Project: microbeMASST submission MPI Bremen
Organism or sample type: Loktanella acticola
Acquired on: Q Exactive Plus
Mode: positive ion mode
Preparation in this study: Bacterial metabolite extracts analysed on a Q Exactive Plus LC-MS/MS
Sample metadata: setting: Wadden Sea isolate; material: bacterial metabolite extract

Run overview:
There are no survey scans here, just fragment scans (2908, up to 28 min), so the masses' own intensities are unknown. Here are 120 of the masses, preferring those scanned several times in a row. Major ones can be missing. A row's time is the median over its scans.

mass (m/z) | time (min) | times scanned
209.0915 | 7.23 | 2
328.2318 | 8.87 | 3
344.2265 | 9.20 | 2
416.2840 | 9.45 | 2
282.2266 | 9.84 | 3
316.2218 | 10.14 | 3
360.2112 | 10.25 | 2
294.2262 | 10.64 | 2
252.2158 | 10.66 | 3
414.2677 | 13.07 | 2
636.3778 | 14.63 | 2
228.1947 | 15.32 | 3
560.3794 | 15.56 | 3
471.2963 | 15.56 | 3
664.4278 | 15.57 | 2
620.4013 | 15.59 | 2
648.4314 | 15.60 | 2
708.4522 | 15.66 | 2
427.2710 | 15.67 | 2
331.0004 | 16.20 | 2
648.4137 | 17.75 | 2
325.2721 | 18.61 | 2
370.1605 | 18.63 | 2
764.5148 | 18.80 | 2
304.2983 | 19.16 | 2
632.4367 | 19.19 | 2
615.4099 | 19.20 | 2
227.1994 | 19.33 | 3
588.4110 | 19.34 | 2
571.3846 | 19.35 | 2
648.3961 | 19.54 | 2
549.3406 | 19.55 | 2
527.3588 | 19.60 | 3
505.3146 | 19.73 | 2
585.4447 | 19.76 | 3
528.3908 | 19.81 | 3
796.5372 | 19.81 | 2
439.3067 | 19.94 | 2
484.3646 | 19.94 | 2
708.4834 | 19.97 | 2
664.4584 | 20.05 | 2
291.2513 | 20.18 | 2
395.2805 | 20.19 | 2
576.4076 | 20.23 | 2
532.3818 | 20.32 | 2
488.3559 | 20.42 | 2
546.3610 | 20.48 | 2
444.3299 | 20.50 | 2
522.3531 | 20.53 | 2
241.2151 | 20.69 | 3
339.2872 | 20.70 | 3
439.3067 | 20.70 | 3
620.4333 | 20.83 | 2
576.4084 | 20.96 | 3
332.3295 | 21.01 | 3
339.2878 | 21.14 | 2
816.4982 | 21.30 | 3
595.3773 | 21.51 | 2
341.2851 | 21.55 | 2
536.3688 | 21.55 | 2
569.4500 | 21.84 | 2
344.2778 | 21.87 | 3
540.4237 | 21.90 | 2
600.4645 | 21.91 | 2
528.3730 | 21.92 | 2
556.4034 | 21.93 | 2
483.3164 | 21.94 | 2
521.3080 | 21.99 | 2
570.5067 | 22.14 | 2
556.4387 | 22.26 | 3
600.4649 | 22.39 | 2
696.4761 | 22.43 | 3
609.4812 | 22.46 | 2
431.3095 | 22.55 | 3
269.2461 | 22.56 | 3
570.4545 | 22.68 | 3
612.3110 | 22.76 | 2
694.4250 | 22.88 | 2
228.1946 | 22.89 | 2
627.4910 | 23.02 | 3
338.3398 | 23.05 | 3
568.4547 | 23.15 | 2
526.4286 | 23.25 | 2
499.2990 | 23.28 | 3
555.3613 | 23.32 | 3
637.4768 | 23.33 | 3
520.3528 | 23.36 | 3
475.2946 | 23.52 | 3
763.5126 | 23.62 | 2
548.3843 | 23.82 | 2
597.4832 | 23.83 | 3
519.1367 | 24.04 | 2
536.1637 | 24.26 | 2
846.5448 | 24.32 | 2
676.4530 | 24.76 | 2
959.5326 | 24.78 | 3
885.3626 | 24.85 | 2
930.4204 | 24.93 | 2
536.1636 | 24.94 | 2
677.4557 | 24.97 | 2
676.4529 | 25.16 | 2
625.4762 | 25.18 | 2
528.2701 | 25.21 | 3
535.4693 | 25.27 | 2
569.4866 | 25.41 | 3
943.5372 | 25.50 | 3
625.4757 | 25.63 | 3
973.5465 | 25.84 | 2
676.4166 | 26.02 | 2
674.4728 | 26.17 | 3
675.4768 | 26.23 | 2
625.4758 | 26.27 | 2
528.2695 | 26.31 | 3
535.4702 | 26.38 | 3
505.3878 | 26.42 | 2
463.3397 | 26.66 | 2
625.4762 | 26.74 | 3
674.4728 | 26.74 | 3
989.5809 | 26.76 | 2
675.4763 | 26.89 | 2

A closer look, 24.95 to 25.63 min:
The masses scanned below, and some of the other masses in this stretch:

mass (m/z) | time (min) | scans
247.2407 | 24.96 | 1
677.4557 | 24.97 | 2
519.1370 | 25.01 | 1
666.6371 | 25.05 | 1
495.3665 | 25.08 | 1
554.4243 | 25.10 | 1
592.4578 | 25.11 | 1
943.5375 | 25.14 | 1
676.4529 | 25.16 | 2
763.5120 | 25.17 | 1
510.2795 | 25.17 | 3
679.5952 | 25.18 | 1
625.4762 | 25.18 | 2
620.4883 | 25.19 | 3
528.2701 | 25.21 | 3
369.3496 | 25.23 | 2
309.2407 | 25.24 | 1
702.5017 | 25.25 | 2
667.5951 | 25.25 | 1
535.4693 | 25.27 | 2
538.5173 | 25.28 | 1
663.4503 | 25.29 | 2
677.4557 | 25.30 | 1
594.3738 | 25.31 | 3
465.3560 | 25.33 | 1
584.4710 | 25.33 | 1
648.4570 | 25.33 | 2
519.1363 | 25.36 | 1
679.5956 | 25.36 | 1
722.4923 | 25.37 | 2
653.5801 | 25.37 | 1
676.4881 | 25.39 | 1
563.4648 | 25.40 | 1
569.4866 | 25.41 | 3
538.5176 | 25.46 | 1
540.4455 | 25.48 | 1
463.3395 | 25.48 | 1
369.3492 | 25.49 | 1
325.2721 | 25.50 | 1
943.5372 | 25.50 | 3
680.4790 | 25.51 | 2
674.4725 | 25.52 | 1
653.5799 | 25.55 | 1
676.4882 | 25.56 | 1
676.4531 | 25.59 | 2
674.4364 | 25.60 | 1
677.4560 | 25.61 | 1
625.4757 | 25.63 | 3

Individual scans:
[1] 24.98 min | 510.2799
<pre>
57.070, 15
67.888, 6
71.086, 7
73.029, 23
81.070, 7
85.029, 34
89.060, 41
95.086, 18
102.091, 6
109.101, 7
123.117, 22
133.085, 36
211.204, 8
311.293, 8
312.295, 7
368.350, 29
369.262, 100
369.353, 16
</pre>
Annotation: Mass differences fit C2H8NO4P to 369.262. Fragments: 369.262 C21H37O5+, 133.085 C6H13O3+, 89.060 C4H9O2+. Tentative composition C23H45NO9P+. Estimated probability 0.89. Likely class: Glycerophospholipids.

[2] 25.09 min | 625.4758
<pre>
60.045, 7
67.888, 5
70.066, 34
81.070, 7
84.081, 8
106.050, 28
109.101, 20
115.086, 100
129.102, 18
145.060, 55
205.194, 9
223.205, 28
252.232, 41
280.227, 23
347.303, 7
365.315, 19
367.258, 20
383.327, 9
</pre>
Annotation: Fragments: 252.232 C16H30NO+, 145.060 C5H9N2O3+, 115.086 C5H11N2O+. Likely formula C35H64N2O7 ([M+H]+, ion C35H65N2O7+). Estimated probability 0.96. Likely class: Carboxylic acids and derivatives.
Chance of each structure for C35H64N2O7 [M+H]+: CCCCCC=CCCCCCCCC(=O)OC(CCCCCCC)CCCCCCC(=O)NCC(=O)NC(CO)C(=O)O: 18% | CC(C)CCCCCCCC=CCCC(=O)OC(CCCCCCCCCC(C)C)CC(=O)NCC(=O)NC(CO)C(=O)O (in silico): 9% | other: 73%

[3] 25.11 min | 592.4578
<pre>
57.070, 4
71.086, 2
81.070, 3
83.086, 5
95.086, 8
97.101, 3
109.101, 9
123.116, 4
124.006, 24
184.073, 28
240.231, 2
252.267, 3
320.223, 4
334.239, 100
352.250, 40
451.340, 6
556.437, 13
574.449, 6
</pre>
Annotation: Assigned ions: 556.437 C32H62NO4S+, 352.250 C17H38NO4S+, 334.239 C17H36NO3S+, 124.006 C2H6NO3S+. Likely formula C32H65NO6S ([M+H]+, ion C32H66NO6S+). Estimated probability 0.95. Likely class: Fatty Acyls.
Chance of each structure for C32H65NO6S [M+H]+: CC(C)CCCCCCCCCCCC(O)C(CS(=O)(=O)O)NC(=O)C(O)CCCCCCCCCCC(C)C: 23% | CCCCCCCCCCCCCCC(O)C(CS(=O)(=O)O)NC(=O)C(O)CCCCCCCCCCCCC: 3% | other: 74%

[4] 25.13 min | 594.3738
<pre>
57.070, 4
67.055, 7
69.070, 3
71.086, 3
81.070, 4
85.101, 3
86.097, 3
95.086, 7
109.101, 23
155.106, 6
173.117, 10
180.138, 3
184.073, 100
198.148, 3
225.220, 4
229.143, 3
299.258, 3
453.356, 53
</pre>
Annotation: Peaks explained: 453.356 C27H49O5+, 184.073 C5H15NO4P+, 173.117 C9H17O3+, 109.101 C8H13+, 95.086 C7H11+, 67.055 C5H7+. Ion formula C29H57NO9P+; adduct and structure open. Estimated probability 1.00. Likely class: Glycerophospholipids.

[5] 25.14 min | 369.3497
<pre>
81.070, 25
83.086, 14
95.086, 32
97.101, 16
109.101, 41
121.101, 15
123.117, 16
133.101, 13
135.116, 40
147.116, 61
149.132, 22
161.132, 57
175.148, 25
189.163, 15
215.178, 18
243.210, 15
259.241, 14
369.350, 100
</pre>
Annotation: Assigned ions: 161.132 C12H17+, 147.116 C11H15+. Ion formula C27H45+; adduct and structure open. Estimated probability 1.00. Likely class: Steroids and steroid derivatives.

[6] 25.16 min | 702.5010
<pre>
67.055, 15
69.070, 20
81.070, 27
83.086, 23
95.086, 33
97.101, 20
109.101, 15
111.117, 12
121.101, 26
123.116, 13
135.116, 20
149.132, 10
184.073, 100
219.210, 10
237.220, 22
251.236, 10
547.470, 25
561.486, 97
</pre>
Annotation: Ion formula C38H73NO8P+; adduct and structure open. Estimated probability 1.00. Likely class: Glycerophospholipids.

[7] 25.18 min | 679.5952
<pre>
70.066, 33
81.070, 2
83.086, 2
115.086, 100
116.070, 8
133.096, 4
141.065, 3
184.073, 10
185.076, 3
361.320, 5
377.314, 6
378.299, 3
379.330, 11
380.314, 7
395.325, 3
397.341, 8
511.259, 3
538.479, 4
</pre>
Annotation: Peaks explained: 115.086 C5H11N2O+, 70.066 C4H8N+. Likely formula C41H78N2O5 ([M+H]+, ion C41H79N2O5+). Estimated probability 0.97. Likely class: Carboxylic acids and derivatives.
Chance of each structure for C41H78N2O5 [M+H]+: CCCCCCCCC=CCCCCCCCC(=O)OC(CCCCCCCCCCCCCCC)CC(=O)NC(CCCN)C(=O)O (in silico): 13% | CCCCCCCCC=CCCCCCCCC(=O)OC(CCCCCCCCC)CCCCCCCC(=O)NC(CCCN)C(=O)O: 6% | CCCCCCCCC=CCCCCCCCC(=O)OC(CCCCCC)CCCCCCCCCCC(=O)NC(CCCN)C(=O)O (in silico): 3% | other: 78%

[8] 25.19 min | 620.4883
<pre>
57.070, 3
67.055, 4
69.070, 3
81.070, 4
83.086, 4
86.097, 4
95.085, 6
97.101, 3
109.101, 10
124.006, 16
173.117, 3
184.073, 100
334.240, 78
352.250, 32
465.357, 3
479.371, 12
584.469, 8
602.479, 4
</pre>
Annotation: Fragments: 352.250 C17H38NO4S+, 334.240 C17H36NO3S+, 124.006 C2H6NO3S+. C34H70NO6S+ fits the precursor's mass; [M+H]+ of C34H69NO6S. Structure not assigned.

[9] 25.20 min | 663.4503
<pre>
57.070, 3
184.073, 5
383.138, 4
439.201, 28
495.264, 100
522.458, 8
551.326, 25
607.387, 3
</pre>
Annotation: Peaks explained: 495.264 C30H40O4P+, 439.201 C26H32O4P+. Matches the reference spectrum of Tris(2,4-di-tert-butylphenyl)phosphate. Formula C42H63O4P, ion [M+H]+, structure CC(C)(C)c1ccc(OP(=O)(Oc2ccc(C(C)(C)C)cc2C(C)(C)C)Oc2ccc(C(C)(C)C)cc2C(C)(C)C)c(C(C)(C)C)c1. Regioisomers cannot be ruled out by MS2. Belongs to Organic acids and derivatives / Organic phosphoric acids and derivatives.

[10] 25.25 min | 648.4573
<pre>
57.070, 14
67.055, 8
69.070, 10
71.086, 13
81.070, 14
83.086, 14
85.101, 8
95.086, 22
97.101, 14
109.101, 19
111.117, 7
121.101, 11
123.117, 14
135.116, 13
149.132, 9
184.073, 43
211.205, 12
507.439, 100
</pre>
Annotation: Peaks explained: 507.439 C32H59O4+, 184.073 C5H15NO4P+, 109.101 C8H13+, 97.101 C7H13+, 95.086 C7H11+, 81.070 C6H9+. Ion formula C34H67NO8P+; adduct and structure open. Estimated probability 1.00. Likely class: Glycerophospholipids.

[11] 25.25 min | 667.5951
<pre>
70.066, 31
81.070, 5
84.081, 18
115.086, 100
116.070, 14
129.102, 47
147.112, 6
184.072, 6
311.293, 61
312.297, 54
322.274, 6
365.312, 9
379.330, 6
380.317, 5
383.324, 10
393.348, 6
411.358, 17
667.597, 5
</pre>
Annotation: Assigned ions: 411.358 C24H47N2O3+, 311.293 C20H39O2+, 129.102 C6H13N2O+, 115.086 C5H11N2O+, 84.081 C5H10N+, 70.066 C4H8N+. Likely formula C40H78N2O5 ([M+H]+, ion C40H79N2O5+). Estimated probability 0.81. Likely class: Carboxylic acids and derivatives.
Chance of each structure for C40H78N2O5 [M+H]+: CCCCCCCCCCCCCCCCCC(=O)OC(CCCCCCCC)CCCCCCCC(=O)NC(CCCN)C(=O)O: 21% | CCCCCCCCCCCCCCCC(=O)OC(CCCCCCCCCC)CCCCCCCC(=O)NC(CCCN)C(=O)O: 20% | CCCCCCCCCCCCCCCCC(=O)OC(CCCCCCCCC)CCCCCCCC(=O)NC(CCCN)C(=O)O: 4% | other: 55%

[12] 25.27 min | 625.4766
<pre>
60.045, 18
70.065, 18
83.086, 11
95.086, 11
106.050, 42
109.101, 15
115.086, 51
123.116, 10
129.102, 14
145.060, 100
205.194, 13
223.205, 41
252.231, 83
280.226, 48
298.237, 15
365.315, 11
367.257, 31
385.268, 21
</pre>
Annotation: Assigned ions: 280.226 C17H30NO2+, 252.231 C16H30NO+, 223.205 C15H27O+, 145.060 C5H9N2O3+, 115.086 C5H11N2O+, 106.050 C3H8NO3+. Likely formula C35H64N2O7 ([M+H]+, ion C35H65N2O7+). Estimated probability 0.97. Likely class: Carboxylic acids and derivatives.
Chance of each structure for C35H64N2O7 [M+H]+: CCCCCC=CCCCCCCCC(=O)OC(CCCCCCC)CCCCCCC(=O)NCC(=O)NC(CO)C(=O)O: 18% | CC(C)CCCCCCCC=CCCC(=O)OC(CCCCCCCCCC(C)C)CC(=O)NCC(=O)NC(CO)C(=O)O (in silico): 9% | other: 73%

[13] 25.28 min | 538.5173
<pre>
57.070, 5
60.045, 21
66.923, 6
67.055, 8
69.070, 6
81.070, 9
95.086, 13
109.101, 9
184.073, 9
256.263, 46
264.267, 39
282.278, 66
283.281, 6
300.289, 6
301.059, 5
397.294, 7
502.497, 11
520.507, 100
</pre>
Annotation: Peaks explained: 520.507 C34H66NO2+, 282.278 C18H36NO+, 264.267 C18H34N+, 256.263 C16H34NO+, 95.086 C7H11+, 60.045 C2H6NO+. Cer 18:1;O2/16:0, C34H67NO3, [M+H]+; ceramide by its class-specific fragments. Double-bond positions are not determined.

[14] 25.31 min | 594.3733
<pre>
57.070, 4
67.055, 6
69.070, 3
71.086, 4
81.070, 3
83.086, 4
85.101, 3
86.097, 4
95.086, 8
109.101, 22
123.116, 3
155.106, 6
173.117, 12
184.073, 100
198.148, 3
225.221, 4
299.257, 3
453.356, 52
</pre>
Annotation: Peaks explained: 453.356 C27H49O5+, 184.073 C5H15NO4P+. Ion formula C29H57NO9P+; adduct and structure open. Estimated probability 1.00. Likely class: Glycerophospholipids.

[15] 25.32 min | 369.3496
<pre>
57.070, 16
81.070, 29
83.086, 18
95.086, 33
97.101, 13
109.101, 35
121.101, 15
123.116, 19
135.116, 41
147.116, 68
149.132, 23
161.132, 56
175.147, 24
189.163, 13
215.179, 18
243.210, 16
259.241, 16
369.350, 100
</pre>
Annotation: Assigned ions: 161.132 C12H17+, 147.116 C11H15+, 135.116 C10H15+, 109.101 C8H13+. Ion formula C27H45+; adduct and structure open. Estimated probability 1.00. Likely class: Steroids and steroid derivatives.

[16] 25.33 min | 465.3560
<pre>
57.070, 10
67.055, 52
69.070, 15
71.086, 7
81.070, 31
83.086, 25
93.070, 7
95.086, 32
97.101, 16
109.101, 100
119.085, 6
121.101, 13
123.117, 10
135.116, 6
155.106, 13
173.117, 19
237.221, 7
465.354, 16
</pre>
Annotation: Ion formula C28H49O5+; adduct and structure open. Possibly formed in the source. Estimated probability 0.91.

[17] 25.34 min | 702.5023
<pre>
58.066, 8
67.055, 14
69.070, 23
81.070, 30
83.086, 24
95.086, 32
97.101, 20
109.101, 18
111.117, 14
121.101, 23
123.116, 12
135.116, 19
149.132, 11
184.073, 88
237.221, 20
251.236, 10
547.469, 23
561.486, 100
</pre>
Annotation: Fragments: 561.486 C36H65O4+, 184.073 C5H15NO4P+, 95.086 C7H11+, 81.070 C6H9+. Ion formula C38H73NO8P+; adduct and structure open. Estimated probability 1.00. Likely class: Glycerophospholipids.

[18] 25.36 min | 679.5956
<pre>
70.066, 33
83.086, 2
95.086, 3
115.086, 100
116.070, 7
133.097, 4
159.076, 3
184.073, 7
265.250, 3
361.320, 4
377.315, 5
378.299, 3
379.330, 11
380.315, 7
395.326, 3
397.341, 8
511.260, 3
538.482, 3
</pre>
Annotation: Peaks explained: 115.086 C5H11N2O+, 70.066 C4H8N+. Likely formula C41H78N2O5 ([M+H]+, ion C41H79N2O5+). Estimated probability 0.97. Likely class: Carboxylic acids and derivatives.
Chance of each structure for C41H78N2O5 [M+H]+: CCCCCCCCC=CCCCCCCCC(=O)OC(CCCCCCCCCCCCCCC)CC(=O)NC(CCCN)C(=O)O (in silico): 13% | CCCCCCCCC=CCCCCCCCC(=O)OC(CCCCCCCCC)CCCCCCCC(=O)NC(CCCN)C(=O)O: 6% | CCCCCCCCC=CCCCCCCCC(=O)OC(CCCCCC)CCCCCCCCCCC(=O)NC(CCCN)C(=O)O (in silico): 3% | other: 78%

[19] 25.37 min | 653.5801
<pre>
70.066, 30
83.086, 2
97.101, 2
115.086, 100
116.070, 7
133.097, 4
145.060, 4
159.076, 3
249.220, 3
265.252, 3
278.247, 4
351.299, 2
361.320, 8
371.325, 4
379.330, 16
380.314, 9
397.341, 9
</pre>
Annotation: Fragments: 380.314 C23H42NO3+, 379.330 C23H43N2O2+, 115.086 C5H11N2O+, 70.066 C4H8N+. Likely formula C39H76N2O5 ([M+H]+, ion C39H77N2O5+). Estimated probability 1.00. Likely class: Carboxylic acids and derivatives.
Chance of each structure for C39H76N2O5 [M+H]+: CCCCCCCCCCCCCCCC(=O)OC(CCCCCCCCCCCCCCC)CC(=O)NC(CCCN)C(=O)O: 45% | other: 55%

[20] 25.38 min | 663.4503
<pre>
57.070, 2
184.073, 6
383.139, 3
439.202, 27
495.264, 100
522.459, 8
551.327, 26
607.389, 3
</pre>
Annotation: Tris(2,4-di-tert-butylphenyl)phosphate, C42H63O4P, [M+H]+, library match (level 2). SMILES CC(C)(C)c1ccc(OP(=O)(Oc2ccc(C(C)(C)C)cc2C(C)(C)C)Oc2ccc(C(C)(C)C)cc2C(C)(C)C)c(C(C)(C)C)c1. Compound class: Organic phosphoric acids and derivatives.

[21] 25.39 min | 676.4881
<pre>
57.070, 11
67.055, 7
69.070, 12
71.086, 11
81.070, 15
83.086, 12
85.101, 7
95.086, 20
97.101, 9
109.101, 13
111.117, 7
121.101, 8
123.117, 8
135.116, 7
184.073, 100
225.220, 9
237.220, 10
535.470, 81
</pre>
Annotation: Fragment formulas: 535.470 C34H63O4+, 184.073 C5H15NO4P+, 95.086 C7H11+, 81.070 C6H9+. Ion formula C36H71NO8P+; adduct and structure open. Estimated probability 1.00. Likely class: Glycerophospholipids.

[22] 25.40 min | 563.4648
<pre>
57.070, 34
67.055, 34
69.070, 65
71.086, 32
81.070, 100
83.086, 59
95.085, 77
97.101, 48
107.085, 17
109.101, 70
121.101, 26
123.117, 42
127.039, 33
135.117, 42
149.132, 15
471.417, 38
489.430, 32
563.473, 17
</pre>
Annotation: Assigned product ions: 109.101 C8H13+, 97.101 C7H13+, 95.085 C7H11+, 83.086 C6H11+, 81.070 C6H9+, 69.070 C5H9+. Tentative composition C35H63O5+. Estimated probability 0.79.

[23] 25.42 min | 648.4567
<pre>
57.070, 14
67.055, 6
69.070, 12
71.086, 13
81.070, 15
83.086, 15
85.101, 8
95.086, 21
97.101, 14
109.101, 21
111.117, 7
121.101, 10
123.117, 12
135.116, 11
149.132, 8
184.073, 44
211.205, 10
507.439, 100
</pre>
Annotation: Peaks explained: 507.439 C32H59O4+, 184.073 C5H15NO4P+, 95.086 C7H11+. Ion formula C34H67NO8P+; adduct and structure open. Estimated probability 1.00. Likely class: Glycerophospholipids.

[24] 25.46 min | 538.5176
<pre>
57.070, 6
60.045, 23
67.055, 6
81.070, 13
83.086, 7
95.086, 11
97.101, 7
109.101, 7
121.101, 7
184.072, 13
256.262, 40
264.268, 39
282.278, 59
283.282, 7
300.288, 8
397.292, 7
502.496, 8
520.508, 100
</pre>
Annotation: Fragments: 520.508 C34H66NO2+, 282.278 C18H36NO+, 264.268 C18H34N+, 256.262 C16H34NO+, 81.070 C6H9+, 60.045 C2H6NO+. Lipid: Cer 18:1;O2/16:0 (C34H67NO3, [M+H]+). Double-bond positions are not determined.

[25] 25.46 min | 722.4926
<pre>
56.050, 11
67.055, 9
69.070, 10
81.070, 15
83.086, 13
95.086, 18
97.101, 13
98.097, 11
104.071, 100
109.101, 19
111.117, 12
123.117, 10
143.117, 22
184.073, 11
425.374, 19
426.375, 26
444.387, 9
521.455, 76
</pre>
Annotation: Fragments with one fitting formula: 109.101 C8H13+, 104.071 C4H10NO2+, 95.086 C7H11+, 83.086 C6H11+, 81.070 C6H9+. No formula scored well. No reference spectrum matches.

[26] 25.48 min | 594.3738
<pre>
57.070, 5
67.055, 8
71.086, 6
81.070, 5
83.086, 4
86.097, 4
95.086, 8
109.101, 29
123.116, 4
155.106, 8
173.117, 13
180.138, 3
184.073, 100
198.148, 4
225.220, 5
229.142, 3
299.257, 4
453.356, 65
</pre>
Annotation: Assigned ions: 453.356 C27H49O5+, 184.073 C5H15NO4P+. Ion formula C29H57NO9P+; adduct and structure open. Estimated probability 0.99. Likely class: Glycerophospholipids.

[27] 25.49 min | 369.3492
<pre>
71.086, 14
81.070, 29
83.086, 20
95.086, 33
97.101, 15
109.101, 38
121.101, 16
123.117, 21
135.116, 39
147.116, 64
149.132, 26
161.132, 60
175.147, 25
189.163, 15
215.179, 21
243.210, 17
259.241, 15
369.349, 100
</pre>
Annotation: Ion formula C27H45+; adduct and structure open. Estimated probability 1.00. Likely class: Steroids and steroid derivatives.

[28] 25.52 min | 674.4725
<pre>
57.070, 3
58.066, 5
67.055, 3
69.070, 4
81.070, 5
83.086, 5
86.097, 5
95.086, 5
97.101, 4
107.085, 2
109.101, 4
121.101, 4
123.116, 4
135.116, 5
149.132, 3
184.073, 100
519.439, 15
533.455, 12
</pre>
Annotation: Fragment formulas: 533.455 C34H61O4+, 519.439 C33H59O4+, 184.073 C5H15NO4P+, 135.116 C10H15+, 95.086 C7H11+, 58.066 C3H8N+. Ion formula C36H69NO8P+; adduct and structure open. Estimated probability 0.98. Likely class: Glycerophospholipids.

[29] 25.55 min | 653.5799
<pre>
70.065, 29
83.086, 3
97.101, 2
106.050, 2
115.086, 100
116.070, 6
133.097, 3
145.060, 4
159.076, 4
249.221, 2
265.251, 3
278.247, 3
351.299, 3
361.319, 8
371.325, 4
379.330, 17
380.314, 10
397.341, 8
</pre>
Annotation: Assigned product ions: 380.314 C23H42NO3+, 379.330 C23H43N2O2+, 115.086 C5H11N2O+, 70.065 C4H8N+. Likely formula C39H76N2O5 ([M+H]+, ion C39H77N2O5+). Estimated probability 0.99. Likely class: Carboxylic acids and derivatives.
Chance of each structure for C39H76N2O5 [M+H]+: CCCCCCCCCCCCCCCC(=O)OC(CCCCCCCCCCCCCCC)CC(=O)NC(CCCN)C(=O)O: 45% | other: 55%

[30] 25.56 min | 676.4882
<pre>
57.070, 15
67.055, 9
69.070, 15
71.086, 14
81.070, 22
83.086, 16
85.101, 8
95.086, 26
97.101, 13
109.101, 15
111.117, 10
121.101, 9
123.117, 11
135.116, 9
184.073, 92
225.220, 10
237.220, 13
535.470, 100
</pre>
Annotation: Peaks explained: 535.470 C34H63O4+, 184.073 C5H15NO4P+. Ion formula C36H71NO8P+; adduct and structure open. Estimated probability 1.00. Likely class: Glycerophospholipids.

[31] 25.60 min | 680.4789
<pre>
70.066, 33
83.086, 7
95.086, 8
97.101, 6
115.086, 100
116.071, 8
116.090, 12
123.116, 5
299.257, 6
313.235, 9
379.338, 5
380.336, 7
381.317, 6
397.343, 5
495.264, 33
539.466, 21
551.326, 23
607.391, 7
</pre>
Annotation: Fragments with one fitting formula: 116.071 C5H10NO2+, 115.086 C5H11N2O+, 95.086 C7H11+, 83.086 C6H11+, 70.066 C4H8N+. Possible markers: 70.066 (proline immonium). No formula scored well. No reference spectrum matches.

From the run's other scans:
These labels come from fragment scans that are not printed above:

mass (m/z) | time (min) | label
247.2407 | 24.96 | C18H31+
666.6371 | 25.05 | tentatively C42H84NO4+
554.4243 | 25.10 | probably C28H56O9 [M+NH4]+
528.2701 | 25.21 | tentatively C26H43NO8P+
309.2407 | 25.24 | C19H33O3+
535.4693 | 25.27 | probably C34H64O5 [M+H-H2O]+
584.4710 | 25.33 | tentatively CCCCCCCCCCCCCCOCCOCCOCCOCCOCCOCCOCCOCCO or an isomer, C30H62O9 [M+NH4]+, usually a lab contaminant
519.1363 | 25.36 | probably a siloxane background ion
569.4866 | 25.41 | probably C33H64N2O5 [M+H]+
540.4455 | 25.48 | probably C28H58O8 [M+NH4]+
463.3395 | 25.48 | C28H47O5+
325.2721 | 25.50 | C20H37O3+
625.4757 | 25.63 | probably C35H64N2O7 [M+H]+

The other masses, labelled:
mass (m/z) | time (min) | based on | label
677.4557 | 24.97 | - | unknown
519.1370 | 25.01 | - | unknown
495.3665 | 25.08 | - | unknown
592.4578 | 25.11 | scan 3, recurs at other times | probably C32H65NO6S [M+H]+ (perhaps background, or a peak's tail)
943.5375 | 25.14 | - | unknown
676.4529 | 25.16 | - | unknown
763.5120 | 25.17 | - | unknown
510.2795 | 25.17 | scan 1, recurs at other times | tentatively C23H45NO9P+ (perhaps background, or a peak's tail)
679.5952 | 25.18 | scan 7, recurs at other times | probably C41H78N2O5 [M+H]+ (perhaps background, or a peak's tail)
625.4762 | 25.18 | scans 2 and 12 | probably C35H64N2O7 [M+H]+
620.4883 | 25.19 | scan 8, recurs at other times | probably C34H69NO6S [M+H]+ (perhaps background, or a peak's tail)
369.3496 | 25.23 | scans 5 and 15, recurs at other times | C27H45+ (perhaps background, or a peak's tail)
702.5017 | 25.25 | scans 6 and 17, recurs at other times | C38H73NO8P+ (perhaps background, or a peak's tail)
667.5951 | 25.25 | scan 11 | probably C40H78N2O5 [M+H]+
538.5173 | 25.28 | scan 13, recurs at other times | Cer 18:1;O2/16:0, C34H67NO3 [M+H]+ (perhaps background, or a peak's tail)
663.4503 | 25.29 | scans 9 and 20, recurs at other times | putatively Tris(2,4-di-tert-butylphenyl)phosphate, C42H63O4P [M+H]+, usually a lab contaminant (perhaps background, or a peak's tail)
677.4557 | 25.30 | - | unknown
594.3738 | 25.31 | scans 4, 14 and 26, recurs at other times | C29H57NO9P+ (perhaps background, or a peak's tail)
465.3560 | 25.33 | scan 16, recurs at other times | probably C28H49O5+ (perhaps background, or a peak's tail)
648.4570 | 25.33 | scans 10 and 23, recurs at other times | C34H67NO8P+ (perhaps background, or a peak's tail)
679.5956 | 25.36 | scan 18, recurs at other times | probably C41H78N2O5 [M+H]+ (perhaps background, or a peak's tail)
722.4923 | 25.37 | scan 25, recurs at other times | unknown (perhaps background, or a peak's tail)
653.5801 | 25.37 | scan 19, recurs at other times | probably C39H76N2O5 [M+H]+ (perhaps background, or a peak's tail)
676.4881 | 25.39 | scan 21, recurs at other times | C36H71NO8P+ (perhaps background, or a peak's tail)
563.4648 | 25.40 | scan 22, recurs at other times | tentatively C35H63O5+ (perhaps background, or a peak's tail)
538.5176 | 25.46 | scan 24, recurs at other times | Cer 18:1;O2/16:0, C34H67NO3 [M+H]+ (perhaps background, or a peak's tail)
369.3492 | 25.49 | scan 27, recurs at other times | C27H45+ (perhaps background, or a peak's tail)
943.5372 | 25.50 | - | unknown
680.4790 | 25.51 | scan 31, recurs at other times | unknown (perhaps background, or a peak's tail)
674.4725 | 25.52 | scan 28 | C36H69NO8P+
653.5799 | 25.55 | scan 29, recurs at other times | probably C39H76N2O5 [M+H]+ (perhaps background, or a peak's tail)
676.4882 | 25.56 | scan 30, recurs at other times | C36H71NO8P+ (perhaps background, or a peak's tail)
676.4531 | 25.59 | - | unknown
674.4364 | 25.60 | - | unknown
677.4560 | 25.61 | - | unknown